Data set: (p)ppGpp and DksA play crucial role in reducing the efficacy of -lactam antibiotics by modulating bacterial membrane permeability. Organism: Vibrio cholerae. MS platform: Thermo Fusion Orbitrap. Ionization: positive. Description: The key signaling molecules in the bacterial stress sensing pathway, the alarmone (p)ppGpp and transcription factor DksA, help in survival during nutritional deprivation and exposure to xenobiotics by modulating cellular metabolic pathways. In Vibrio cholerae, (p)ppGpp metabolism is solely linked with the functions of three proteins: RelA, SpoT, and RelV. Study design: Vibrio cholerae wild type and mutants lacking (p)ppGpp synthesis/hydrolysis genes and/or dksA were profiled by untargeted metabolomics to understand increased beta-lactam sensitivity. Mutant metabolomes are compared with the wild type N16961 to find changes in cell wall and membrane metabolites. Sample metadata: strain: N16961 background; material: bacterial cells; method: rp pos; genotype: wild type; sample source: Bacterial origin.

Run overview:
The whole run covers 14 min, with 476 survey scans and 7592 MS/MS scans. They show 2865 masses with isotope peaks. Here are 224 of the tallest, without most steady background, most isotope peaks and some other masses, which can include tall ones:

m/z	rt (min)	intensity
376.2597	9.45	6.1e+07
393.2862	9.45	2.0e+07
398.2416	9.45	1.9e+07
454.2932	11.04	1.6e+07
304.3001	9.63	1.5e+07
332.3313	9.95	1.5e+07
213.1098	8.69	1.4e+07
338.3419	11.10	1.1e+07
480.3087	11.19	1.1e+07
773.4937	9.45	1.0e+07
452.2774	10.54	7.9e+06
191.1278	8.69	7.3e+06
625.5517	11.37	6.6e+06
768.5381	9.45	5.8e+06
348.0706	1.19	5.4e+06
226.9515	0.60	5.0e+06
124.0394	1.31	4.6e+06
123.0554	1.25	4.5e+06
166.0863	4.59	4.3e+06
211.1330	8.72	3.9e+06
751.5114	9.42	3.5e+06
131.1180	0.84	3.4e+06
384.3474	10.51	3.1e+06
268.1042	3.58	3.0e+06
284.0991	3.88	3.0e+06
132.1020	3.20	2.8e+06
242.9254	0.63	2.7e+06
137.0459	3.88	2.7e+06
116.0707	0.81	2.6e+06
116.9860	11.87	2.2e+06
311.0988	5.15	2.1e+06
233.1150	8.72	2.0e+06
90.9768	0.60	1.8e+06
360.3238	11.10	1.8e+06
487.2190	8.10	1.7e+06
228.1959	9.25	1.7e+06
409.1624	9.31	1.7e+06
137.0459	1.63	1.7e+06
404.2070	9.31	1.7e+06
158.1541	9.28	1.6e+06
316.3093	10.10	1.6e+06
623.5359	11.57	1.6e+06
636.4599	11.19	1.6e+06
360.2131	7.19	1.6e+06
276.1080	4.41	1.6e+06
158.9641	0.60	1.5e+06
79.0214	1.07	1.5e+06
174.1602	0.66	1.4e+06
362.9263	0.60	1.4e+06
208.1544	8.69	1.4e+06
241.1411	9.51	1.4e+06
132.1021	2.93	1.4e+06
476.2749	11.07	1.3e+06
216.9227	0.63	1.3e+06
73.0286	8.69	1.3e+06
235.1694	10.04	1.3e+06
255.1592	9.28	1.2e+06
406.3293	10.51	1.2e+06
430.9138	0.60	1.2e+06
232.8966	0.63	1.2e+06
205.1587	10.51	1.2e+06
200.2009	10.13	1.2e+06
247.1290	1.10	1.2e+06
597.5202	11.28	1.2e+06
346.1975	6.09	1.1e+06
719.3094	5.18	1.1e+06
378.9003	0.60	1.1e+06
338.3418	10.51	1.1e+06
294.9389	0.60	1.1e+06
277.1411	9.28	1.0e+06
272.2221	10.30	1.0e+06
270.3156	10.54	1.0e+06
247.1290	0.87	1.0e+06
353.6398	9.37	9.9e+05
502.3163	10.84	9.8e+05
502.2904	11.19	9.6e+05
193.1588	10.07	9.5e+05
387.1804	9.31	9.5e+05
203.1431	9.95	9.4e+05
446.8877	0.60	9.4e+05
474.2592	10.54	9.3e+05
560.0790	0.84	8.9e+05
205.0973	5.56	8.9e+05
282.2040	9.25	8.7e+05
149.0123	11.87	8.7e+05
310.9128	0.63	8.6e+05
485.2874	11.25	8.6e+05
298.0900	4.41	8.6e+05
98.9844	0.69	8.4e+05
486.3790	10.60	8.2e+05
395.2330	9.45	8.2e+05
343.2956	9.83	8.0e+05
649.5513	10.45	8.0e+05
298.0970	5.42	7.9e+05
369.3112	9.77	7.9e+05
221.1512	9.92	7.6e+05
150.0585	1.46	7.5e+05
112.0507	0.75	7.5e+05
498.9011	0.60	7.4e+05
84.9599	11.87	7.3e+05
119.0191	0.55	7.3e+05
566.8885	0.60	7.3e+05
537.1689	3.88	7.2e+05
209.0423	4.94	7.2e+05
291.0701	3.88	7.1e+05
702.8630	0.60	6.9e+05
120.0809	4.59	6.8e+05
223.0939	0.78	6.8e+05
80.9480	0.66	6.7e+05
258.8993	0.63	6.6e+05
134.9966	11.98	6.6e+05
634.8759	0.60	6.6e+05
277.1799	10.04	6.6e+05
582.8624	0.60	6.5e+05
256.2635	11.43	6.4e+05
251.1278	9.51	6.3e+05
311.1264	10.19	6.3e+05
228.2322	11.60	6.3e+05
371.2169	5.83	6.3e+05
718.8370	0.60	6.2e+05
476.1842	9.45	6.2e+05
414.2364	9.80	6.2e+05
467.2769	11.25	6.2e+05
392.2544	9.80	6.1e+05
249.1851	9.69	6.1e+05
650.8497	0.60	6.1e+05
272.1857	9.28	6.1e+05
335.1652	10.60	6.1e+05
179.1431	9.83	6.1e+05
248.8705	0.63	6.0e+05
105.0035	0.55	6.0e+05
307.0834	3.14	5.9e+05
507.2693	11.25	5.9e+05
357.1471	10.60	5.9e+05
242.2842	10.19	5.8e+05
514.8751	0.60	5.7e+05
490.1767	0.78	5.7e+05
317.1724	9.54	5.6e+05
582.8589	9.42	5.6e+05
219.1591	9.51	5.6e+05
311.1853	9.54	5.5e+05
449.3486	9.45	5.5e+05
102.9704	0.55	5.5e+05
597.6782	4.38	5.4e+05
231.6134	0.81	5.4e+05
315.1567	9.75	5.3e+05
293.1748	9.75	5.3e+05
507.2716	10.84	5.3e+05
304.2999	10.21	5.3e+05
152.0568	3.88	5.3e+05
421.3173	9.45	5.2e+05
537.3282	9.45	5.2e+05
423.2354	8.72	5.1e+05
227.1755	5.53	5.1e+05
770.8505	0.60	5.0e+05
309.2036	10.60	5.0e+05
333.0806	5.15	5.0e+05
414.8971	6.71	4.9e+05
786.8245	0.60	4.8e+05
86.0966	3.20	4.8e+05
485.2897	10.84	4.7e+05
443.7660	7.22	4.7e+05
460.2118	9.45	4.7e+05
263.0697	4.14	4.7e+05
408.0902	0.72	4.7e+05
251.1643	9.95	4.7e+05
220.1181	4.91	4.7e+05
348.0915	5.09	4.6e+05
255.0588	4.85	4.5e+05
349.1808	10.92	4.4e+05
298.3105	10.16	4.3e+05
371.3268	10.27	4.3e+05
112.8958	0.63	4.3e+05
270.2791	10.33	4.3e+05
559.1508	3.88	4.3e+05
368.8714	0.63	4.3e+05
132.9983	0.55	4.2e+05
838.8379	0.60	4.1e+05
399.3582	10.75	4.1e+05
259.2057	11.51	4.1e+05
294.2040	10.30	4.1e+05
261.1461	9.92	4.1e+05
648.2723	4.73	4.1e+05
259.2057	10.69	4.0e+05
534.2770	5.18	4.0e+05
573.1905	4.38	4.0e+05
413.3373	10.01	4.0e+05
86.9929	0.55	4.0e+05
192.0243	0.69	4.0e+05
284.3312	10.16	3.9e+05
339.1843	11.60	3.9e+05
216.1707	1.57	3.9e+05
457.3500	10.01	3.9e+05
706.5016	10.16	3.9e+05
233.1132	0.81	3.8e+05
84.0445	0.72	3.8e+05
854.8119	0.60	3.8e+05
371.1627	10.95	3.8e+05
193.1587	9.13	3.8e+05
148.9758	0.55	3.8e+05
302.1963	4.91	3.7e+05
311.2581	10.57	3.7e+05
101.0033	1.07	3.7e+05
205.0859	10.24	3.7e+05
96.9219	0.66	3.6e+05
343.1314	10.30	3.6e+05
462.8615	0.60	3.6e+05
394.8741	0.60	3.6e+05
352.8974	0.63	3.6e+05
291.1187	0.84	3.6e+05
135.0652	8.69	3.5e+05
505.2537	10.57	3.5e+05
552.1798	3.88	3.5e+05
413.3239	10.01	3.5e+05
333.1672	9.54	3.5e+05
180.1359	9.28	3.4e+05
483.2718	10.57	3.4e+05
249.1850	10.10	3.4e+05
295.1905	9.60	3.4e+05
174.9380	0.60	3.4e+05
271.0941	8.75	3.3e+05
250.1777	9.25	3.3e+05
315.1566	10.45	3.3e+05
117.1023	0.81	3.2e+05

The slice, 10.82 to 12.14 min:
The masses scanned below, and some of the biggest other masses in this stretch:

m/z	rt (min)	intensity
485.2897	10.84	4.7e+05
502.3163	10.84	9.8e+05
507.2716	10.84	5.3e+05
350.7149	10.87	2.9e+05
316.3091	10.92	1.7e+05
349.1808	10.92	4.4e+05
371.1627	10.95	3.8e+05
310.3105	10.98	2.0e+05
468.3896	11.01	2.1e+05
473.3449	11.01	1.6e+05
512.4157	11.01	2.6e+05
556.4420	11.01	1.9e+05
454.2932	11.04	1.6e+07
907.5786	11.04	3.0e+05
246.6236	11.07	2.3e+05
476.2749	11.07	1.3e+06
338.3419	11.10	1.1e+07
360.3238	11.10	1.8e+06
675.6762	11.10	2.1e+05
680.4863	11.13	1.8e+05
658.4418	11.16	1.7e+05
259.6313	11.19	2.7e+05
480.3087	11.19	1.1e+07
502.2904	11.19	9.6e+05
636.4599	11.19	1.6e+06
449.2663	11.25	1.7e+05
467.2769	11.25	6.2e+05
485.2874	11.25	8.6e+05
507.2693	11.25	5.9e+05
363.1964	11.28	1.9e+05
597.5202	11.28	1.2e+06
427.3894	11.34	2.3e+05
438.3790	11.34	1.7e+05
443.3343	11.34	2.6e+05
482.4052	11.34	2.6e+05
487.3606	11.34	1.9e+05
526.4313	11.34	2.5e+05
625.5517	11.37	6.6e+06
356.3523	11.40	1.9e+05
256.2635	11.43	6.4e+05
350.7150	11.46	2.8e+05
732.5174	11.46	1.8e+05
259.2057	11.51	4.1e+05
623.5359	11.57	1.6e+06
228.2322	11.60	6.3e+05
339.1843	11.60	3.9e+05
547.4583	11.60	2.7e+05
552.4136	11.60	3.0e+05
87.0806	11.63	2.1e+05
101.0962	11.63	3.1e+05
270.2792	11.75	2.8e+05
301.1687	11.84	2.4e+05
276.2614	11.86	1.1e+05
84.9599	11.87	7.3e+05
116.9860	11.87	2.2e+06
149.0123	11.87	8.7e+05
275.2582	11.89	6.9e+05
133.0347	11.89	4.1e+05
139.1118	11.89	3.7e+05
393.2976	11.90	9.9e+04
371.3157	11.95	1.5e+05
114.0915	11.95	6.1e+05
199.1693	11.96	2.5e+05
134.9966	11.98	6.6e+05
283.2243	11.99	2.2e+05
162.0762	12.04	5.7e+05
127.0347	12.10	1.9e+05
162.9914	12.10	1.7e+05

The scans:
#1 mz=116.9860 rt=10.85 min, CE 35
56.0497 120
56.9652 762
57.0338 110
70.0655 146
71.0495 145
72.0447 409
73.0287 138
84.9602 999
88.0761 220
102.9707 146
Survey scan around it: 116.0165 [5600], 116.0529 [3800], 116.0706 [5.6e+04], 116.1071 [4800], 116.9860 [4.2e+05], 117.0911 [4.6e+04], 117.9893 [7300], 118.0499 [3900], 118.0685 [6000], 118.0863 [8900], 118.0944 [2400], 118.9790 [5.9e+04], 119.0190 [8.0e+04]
Reads as inorganic or metal-containing ion. This scan alone may not settle the call.

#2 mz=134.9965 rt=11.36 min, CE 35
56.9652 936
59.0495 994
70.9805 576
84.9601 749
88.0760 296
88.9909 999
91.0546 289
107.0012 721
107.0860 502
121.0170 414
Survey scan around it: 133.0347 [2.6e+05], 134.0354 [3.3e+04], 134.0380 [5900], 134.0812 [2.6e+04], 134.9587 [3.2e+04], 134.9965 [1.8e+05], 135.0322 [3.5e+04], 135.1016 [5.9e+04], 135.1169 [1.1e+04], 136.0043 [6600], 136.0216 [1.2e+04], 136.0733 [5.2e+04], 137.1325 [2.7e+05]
Reads as metal adduct ion.

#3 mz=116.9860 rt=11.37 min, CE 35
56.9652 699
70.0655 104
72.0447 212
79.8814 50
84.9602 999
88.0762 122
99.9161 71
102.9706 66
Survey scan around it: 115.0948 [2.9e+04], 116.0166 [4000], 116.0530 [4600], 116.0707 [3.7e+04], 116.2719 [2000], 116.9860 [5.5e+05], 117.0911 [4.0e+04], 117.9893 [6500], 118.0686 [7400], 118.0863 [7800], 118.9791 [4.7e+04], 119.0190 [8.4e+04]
Reads as inorganic or metal-containing ion. This scan alone may not settle the call.

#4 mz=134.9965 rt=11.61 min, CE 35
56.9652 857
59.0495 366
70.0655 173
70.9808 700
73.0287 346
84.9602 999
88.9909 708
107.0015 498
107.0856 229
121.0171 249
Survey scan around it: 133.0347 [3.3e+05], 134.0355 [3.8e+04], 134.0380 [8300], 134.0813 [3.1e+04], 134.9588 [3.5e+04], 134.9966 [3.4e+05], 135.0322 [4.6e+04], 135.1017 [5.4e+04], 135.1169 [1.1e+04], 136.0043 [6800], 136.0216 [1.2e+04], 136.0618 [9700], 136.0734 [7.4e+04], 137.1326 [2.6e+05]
Reads as metal adduct ion.

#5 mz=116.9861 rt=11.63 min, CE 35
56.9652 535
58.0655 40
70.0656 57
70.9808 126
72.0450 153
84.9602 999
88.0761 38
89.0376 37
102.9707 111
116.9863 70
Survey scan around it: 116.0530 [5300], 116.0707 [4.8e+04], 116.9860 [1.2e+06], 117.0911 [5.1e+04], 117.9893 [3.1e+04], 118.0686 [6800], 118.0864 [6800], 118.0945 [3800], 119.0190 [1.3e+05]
Reads as inorganic or metal-containing ion.

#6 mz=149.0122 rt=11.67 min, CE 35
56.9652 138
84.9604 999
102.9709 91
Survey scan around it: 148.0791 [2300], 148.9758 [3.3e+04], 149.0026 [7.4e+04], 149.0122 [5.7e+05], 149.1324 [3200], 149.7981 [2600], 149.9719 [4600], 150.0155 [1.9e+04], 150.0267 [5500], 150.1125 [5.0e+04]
Probably not a sample metabolite as such: calcium adduct ion, CaC3H9O4+.

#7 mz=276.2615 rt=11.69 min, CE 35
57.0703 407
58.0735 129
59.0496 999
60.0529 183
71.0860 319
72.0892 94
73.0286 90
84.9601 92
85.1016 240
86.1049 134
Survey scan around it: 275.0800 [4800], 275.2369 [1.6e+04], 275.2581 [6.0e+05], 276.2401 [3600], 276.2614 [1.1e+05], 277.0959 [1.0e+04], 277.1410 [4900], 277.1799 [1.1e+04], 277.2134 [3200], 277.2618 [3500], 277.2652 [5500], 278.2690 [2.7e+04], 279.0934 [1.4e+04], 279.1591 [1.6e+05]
Ion C16H35O3+, likely [M+H]+ of C16H34O3; structure open. What was isolated is the M+1 isotope of that ion.

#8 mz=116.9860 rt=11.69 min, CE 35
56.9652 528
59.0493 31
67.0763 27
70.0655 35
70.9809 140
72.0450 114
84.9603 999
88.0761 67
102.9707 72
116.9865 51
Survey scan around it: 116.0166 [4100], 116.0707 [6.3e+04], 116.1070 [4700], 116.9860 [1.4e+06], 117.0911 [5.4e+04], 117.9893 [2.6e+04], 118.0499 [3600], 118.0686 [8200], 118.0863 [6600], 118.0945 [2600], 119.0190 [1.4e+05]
Reads as inorganic or metal-containing ion.

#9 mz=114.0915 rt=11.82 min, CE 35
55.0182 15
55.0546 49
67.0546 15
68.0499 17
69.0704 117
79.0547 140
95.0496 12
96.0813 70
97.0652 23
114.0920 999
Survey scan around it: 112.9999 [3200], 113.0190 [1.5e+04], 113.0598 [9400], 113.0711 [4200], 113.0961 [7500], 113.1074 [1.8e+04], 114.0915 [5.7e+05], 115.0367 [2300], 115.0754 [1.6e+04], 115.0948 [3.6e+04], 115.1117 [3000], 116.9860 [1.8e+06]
Ion formula C6H12NO+; adduct and structure open.
Peak assignments:
- 55.0182 C3H3O+
- 55.0546 C4H7+
- 67.0546 C5H7+
- 68.0499 C4H6N+
- 69.0704 C5H9+
- 79.0547 C6H7+
- 96.0813 C6H10N+
- 97.0652 C6H9O+
- 114.0920 C6H12NO+ precursor

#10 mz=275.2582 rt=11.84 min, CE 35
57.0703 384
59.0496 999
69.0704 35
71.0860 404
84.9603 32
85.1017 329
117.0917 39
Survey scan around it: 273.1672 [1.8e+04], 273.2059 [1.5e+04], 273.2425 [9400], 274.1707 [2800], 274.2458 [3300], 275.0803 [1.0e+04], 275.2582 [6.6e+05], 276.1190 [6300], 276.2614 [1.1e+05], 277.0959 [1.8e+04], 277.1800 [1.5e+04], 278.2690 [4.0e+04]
Ion C16H35O3+, likely [M+H]+ of C16H34O3; structure open.
Chance of each structure for C16H34O3 [M+H]+:
- 1-(1-decoxypropan-2-yloxy)propan-2-ol, CCCCCCCCCCOCC(C)OCC(C)O 11%
- CC(C)CCCC(C)CCOCC(C)OCC(C)O (in silico) 8%
- not listed 81%
Peak assignments:
- 57.0703 C4H9+
- 59.0496 C3H7O+
- 71.0860 C5H11+
- 85.1017 C6H13+

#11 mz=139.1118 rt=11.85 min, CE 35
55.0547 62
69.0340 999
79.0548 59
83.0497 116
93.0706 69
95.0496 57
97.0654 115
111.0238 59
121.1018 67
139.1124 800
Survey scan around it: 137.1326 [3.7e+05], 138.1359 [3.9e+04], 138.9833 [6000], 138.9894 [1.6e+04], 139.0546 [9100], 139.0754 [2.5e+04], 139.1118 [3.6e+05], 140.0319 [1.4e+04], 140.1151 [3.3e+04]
[M+H]+, C9H14O, CC1=CC(=O)CC(C)(C)C1, Isophorone [level 2]. Class: Organic oxygen compounds / Organooxygen compounds.
Peak assignments:
- 55.0547 C4H7+
- 69.0340 C4H5O+
- 79.0548 C6H7+
- 83.0497 C5H7O+
- 93.0706 C7H9+
- 95.0496 C6H7O+
- 97.0654 C6H9O+
- 121.1018 C9H13+
- 139.1124 C9H15O+ precursor

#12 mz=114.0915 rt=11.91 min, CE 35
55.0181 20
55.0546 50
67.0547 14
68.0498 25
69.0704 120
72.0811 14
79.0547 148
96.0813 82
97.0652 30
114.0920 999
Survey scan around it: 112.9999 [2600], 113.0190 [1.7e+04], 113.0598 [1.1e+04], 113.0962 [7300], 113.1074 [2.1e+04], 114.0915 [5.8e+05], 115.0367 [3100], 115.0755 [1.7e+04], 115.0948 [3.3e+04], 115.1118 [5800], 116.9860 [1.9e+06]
Ion formula C6H12NO+; adduct and structure open.
Peak assignments:
- 55.0181 C3H3O+
- 55.0546 C4H7+
- 67.0547 C5H7+
- 68.0498 C4H6N+
- 69.0704 C5H9+
- 72.0811 C4H10N+
- 79.0547 C6H7+
- 96.0813 C6H10N+
- 97.0652 C6H9O+
- 114.0920 C6H12NO+ precursor

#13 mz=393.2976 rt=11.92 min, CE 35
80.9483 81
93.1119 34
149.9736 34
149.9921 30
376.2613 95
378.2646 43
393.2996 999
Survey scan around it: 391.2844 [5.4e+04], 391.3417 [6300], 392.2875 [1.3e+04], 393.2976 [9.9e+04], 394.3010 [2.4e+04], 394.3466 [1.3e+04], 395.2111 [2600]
Ion formula C22H42NaO4+; adduct and structure open. This ion alone may not settle the call.

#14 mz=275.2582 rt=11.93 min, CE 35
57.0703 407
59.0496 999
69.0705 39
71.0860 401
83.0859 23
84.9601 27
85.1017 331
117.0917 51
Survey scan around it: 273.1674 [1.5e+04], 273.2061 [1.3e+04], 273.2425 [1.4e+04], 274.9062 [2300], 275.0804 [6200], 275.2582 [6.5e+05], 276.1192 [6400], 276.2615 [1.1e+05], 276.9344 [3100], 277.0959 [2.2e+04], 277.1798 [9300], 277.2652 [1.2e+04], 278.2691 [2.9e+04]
Ion C16H35O3+, likely [M+H]+ of C16H34O3; structure open.
Chance of each structure for C16H34O3 [M+H]+:
- 1-(1-decoxypropan-2-yloxy)propan-2-ol, CCCCCCCCCCOCC(C)OCC(C)O 11%
- CC(C)CCCC(C)CCOCC(C)OCC(C)O (in silico) 8%
- not listed 81%
Peak assignments:
- 57.0703 C4H9+
- 59.0496 C3H7O+
- 71.0860 C5H11+
- 85.1017 C6H13+
- 117.0917 C6H13O2+

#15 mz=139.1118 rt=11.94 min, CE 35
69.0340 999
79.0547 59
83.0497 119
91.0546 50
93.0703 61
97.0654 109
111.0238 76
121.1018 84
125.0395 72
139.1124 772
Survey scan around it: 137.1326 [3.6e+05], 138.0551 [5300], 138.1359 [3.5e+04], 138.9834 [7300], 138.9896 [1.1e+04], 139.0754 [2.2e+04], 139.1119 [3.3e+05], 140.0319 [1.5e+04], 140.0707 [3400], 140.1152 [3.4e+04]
[M+H]+ of C9H14O. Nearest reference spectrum Isophorone, CC1=CC(=O)CC(C)(C)C1; the fit is partial, so an isomer is as likely. Class: Organic oxygen compounds > Organooxygen compounds.
Peak assignments:
- 69.0340 C4H5O+
- 79.0547 C6H7+
- 83.0497 C5H7O+
- 91.0546 C7H7+
- 93.0703 C7H9+
- 97.0654 C6H9O+
- 121.1018 C9H13+
- 139.1124 C9H15O+ precursor

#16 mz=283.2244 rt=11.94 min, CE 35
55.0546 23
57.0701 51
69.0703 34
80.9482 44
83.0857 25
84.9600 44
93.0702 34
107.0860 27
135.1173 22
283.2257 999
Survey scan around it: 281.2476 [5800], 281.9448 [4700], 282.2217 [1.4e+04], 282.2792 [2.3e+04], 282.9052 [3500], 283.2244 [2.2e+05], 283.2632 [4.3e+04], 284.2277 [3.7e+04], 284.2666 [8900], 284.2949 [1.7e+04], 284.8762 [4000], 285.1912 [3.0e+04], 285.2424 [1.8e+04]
Ion C15H32NaO3+, likely [M+Na]+ of C15H32O3; structure open. Likely class: Organooxygen compounds. This ion alone may not settle the call.
Peak assignments:
- 55.0546 C4H7+
- 57.0701 C4H9+
- 69.0703 C5H9+
- 83.0857 C6H11+
- 93.0702 C7H9+
- 107.0860 C8H11+
- 135.1173 C10H15+
- 283.2257 C15H32NaO3+ precursor

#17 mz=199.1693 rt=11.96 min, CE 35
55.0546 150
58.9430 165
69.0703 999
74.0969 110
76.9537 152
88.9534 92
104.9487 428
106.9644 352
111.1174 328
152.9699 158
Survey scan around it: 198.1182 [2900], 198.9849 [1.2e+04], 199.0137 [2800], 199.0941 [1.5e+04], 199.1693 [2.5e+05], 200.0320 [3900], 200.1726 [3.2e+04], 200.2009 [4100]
Ion formula C12H23O2+; adduct and structure open.
Peak assignments:
- 55.0546 C4H7+
- 69.0703 C5H9+
- 111.1174 C8H15+

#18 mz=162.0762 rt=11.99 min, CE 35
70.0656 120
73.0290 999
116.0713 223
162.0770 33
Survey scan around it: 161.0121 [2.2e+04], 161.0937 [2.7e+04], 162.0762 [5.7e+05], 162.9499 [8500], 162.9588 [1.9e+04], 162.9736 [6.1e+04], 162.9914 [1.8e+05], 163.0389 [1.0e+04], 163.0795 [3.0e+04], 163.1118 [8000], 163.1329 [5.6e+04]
Ion formula C6H12NO4+; adduct and structure open.
Peak assignments:
- 70.0656 C4H8N+
- 73.0290 C3H5O2+
- 116.0713 C5H10NO2+
- 162.0770 C6H12NO4+ precursor

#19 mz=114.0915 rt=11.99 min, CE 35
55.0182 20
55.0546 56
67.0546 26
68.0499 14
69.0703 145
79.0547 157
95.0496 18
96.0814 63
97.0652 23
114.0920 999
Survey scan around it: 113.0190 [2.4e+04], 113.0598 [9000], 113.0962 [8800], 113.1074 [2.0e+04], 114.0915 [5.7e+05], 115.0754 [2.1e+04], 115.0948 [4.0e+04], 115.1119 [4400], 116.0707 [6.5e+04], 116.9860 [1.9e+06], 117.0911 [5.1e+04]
Ion formula C6H12NO+; adduct and structure open.
Peak assignments:
- 55.0182 C3H3O+
- 55.0546 C4H7+
- 67.0546 C5H7+
- 68.0499 C4H6N+
- 69.0703 C5H9+
- 79.0547 C6H7+
- 96.0814 C6H10N+
- 97.0652 C6H9O+
- 114.0920 C6H12NO+ precursor

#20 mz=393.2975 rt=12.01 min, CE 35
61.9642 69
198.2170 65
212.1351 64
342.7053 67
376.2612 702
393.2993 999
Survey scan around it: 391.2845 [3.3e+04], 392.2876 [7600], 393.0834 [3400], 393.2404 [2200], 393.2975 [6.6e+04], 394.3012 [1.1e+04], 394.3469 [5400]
Best ion formula, uncertain: C22H42NaO4+.

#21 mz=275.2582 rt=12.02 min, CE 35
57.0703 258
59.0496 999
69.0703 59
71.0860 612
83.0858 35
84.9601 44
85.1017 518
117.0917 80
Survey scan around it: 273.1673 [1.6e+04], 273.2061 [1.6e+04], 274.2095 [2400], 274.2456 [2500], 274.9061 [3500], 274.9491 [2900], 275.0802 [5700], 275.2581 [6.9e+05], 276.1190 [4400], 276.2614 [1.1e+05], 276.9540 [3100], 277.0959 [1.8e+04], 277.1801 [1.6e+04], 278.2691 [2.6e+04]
Ion C16H35O3+, likely [M+H]+ of C16H34O3; structure open.
Chance of each structure for C16H34O3 [M+H]+:
- 1-(1-decoxypropan-2-yloxy)propan-2-ol, CCCCCCCCCCOCC(C)OCC(C)O 11%
- CC(C)CCCC(C)CCOCC(C)OCC(C)O (in silico) 8%
- not listed 81%
Peak assignments:
- 57.0703 C4H9+
- 59.0496 C3H7O+
- 69.0703 C5H9+
- 71.0860 C5H11+
- 85.1017 C6H13+
- 117.0917 C6H13O2+

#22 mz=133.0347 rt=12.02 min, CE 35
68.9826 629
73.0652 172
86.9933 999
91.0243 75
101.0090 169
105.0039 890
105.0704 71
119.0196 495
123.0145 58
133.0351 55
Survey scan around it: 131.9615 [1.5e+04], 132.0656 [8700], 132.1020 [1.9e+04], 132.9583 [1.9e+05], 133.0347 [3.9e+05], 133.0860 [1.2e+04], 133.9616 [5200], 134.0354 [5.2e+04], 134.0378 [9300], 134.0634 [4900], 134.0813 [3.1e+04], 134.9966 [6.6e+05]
Probably not a sample metabolite as such: magnesium adduct ion, MgC3H9O4+.

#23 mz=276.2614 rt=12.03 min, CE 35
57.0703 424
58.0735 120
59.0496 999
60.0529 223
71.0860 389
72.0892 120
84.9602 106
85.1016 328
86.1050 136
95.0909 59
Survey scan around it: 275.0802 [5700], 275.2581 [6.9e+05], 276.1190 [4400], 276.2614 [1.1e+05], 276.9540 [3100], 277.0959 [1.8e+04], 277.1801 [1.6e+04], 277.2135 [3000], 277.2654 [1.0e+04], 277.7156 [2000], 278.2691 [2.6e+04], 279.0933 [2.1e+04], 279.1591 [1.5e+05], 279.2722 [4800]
Ion C16H35O3+, likely [M+H]+ of C16H34O3; structure open. What was isolated is the M+1 isotope of that ion.

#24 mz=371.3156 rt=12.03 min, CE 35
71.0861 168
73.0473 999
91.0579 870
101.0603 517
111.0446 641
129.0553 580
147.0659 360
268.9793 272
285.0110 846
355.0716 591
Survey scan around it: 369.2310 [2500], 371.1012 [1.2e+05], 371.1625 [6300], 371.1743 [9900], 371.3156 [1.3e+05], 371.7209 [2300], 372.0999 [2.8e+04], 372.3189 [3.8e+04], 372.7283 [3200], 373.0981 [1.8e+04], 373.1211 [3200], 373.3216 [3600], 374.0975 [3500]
Ion formula C22H43O4+; adduct and structure open. Some main peaks are unassigned, so the spectrum may be mixed. The spectrum may be mixed.

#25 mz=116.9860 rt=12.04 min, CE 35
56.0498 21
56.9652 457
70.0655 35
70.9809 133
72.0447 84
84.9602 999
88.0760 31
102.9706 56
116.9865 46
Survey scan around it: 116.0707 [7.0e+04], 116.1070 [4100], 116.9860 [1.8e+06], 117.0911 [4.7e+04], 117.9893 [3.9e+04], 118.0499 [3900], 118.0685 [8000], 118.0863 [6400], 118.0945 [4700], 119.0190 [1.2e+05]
Reads as inorganic or metal-containing ion.

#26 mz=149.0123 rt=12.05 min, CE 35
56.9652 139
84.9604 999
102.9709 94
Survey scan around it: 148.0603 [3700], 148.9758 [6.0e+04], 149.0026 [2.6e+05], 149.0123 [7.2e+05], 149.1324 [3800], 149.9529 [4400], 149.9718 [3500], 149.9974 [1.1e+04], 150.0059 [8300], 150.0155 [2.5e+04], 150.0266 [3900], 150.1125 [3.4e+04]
Probably not a sample metabolite as such: calcium adduct ion, CaC3H9O4+.

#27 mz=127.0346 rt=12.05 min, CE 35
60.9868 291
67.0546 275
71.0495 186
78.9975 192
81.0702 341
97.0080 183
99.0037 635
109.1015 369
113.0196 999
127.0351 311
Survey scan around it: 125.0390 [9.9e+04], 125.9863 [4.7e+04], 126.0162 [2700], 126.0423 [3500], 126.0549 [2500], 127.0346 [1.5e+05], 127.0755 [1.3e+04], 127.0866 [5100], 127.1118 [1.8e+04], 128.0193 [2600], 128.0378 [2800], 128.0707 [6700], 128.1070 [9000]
Losses from the precursor: C2H4 to 99.0037. Fragments with one fitting formula: 67.0546 C5H7+.

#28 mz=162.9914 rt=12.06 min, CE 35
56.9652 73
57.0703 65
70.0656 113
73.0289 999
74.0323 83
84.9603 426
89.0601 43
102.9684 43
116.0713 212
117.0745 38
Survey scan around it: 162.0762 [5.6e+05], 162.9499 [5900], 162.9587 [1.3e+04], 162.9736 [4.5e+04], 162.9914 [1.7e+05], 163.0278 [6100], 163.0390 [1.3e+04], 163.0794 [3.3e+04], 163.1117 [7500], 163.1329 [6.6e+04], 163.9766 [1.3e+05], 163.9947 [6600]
Unassigned. The spectrum may be mixed.

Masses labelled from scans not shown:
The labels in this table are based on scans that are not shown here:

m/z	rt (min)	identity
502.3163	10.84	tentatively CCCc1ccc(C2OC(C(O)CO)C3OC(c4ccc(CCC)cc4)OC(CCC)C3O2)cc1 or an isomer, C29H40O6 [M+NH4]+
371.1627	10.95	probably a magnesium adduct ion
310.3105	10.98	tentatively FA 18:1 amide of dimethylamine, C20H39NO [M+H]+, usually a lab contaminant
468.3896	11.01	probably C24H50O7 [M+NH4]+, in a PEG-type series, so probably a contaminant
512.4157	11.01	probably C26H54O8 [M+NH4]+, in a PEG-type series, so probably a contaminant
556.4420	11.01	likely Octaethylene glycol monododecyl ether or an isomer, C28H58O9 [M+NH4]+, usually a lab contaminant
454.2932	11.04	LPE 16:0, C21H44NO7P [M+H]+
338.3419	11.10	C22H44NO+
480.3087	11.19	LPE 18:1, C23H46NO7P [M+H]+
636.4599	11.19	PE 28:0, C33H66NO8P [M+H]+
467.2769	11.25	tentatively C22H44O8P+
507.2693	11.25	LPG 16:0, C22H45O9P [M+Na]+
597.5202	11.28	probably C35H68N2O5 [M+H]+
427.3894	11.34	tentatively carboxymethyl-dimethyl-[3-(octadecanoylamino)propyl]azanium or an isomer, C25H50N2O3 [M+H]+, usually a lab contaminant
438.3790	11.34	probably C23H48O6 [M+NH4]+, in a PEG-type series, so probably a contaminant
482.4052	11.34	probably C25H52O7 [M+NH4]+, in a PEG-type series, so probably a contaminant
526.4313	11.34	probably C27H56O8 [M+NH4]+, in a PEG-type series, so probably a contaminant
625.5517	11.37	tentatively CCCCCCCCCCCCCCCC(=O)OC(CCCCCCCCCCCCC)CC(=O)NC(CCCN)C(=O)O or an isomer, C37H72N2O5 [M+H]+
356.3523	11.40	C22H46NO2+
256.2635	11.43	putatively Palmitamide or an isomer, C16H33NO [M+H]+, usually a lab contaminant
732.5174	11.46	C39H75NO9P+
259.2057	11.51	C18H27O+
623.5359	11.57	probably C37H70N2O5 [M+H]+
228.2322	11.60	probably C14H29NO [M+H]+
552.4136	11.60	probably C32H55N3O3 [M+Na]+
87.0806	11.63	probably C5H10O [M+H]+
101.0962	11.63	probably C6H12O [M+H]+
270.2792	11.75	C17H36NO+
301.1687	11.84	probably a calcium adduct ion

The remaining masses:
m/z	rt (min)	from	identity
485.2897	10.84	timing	probably [M+H]+ of the molecule that gives 502.3163 (C29H40O6)
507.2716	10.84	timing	probably [M+Na]+ of the molecule that gives 502.3163 (C29H40O6)
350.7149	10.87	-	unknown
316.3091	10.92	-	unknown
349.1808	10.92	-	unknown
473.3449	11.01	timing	probably [M+Na]+ of the molecule that gives 468.3896 (C24H50O7), in a PEG-type series, so probably a contaminant
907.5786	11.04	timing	probably [2M+H]+ of the molecule that gives 454.2932 (LPE 16:0)
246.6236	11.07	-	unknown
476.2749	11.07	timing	probably [M+Na]+ of the molecule that gives 454.2932 (LPE 16:0)
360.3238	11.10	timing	probably [M+Na]+ of the molecule that gives 338.3419 (C22H43NO)
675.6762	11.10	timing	probably [2M+H]+ of the molecule that gives 338.3419 (C22H43NO)
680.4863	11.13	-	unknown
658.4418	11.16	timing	probably [M+Na]+ of the molecule that gives 636.4599 (PE 28:0)
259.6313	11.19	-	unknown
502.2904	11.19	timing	probably [M+Na]+ of the molecule that gives 480.3087 (LPE 18:1)
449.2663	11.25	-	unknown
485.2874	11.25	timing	probably [M+H]+ of the molecule that gives 507.2693 (LPG 16:0)
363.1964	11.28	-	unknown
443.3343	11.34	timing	probably [M+Na]+ of the molecule that gives 438.3790 (C23H48O6), in a PEG-type series, so probably a contaminant
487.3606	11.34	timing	probably [M+Na]+ of the molecule that gives 482.4052 (C25H52O7), in a PEG-type series, so probably a contaminant
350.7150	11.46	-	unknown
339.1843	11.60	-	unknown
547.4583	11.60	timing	probably [M+NH4]+ of the molecule that gives 552.4136 (C32H55N3O3)
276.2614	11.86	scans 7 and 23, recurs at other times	perhaps an isotope peak of C16H35O3+ (perhaps background, or a peak's tail)
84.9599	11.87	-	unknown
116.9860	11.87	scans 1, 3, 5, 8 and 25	probably an inorganic or metal-containing ion
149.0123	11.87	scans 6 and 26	probably a calcium adduct ion
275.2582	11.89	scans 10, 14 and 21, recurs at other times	probably C16H34O3 [M+H]+ (perhaps background, or a peak's tail)
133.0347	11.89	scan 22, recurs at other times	probably a magnesium adduct ion (perhaps background, or a peak's tail)
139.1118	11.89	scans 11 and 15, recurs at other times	putatively Isophorone, C9H14O [M+H]+ (perhaps background, or a peak's tail)
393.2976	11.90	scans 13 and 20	probably C22H42NaO4+
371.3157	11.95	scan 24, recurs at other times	probably C22H43O4+ (the spectrum may be mixed) (perhaps background, or a peak's tail)
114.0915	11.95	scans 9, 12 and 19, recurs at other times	C6H12NO+ (perhaps background, or a peak's tail)
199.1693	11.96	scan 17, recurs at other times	C12H23O2+ (perhaps background, or a peak's tail)
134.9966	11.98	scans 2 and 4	probably a metal adduct ion
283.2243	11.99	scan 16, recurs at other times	probably C15H32O3 [M+Na]+ (perhaps background, or a peak's tail)
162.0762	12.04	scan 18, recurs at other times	C6H12NO4+ (perhaps background, or a peak's tail)
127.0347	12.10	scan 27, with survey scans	probably an isotope peak of 125.0390
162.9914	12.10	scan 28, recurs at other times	unknown (perhaps background, or a peak's tail)

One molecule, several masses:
- At 10.84 min, 3 masses probably come from one molecule, tentatively CCCc1ccc(C2OC(C(O)CO)C3OC(c4ccc(CCC)cc4)OC(CCC)C3O2)cc1 or an isomer (C29H40O6): 502.3163 [M+NH4]+, 485.2897 [M+H]+ and 507.2716 [M+Na]+.
- At 11.01 min, 2 masses probably come from one molecule, C24H50O7, in a PEG-type series, so probably a contaminant: 468.3896 [M+NH4]+ and 473.3449 [M+Na]+.
- At 11.04 min, 3 masses probably come from one molecule, LPE 16:0 (C21H44NO7P): 454.2932 [M+H]+, 476.2749 [M+Na]+ and 907.5786 [2M+H]+.
- At 11.10 min, 3 masses probably come from one molecule, C22H43NO: 338.3419 [M+H]+, 360.3238 [M+Na]+ and 675.6762 [2M+H]+.
- At 11.19 min, 2 masses probably come from one molecule, LPE 18:1 (C23H46NO7P): 480.3087 [M+H]+ and 502.2904 [M+Na]+.
- At 11.19 min, 2 masses probably come from one molecule, PE 28:0 (C33H66NO8P): 636.4599 [M+H]+ and 658.4418 [M+Na]+.
- At 11.25 min, 2 masses probably come from one molecule, LPG 16:0 (C22H45O9P): 507.2693 [M+Na]+ and 485.2874 [M+H]+.
- At 11.34 min, 2 masses probably come from one molecule, C25H52O7, in a PEG-type series, so probably a contaminant: 482.4052 [M+NH4]+ and 487.3606 [M+Na]+.
- At 11.34 min, 2 masses probably come from one molecule, C23H48O6, in a PEG-type series, so probably a contaminant: 438.3790 [M+NH4]+ and 443.3343 [M+Na]+.
- At 11.60 min, 2 masses probably come from one molecule, C32H55N3O3: 552.4136 [M+Na]+ and 547.4583 [M+NH4]+.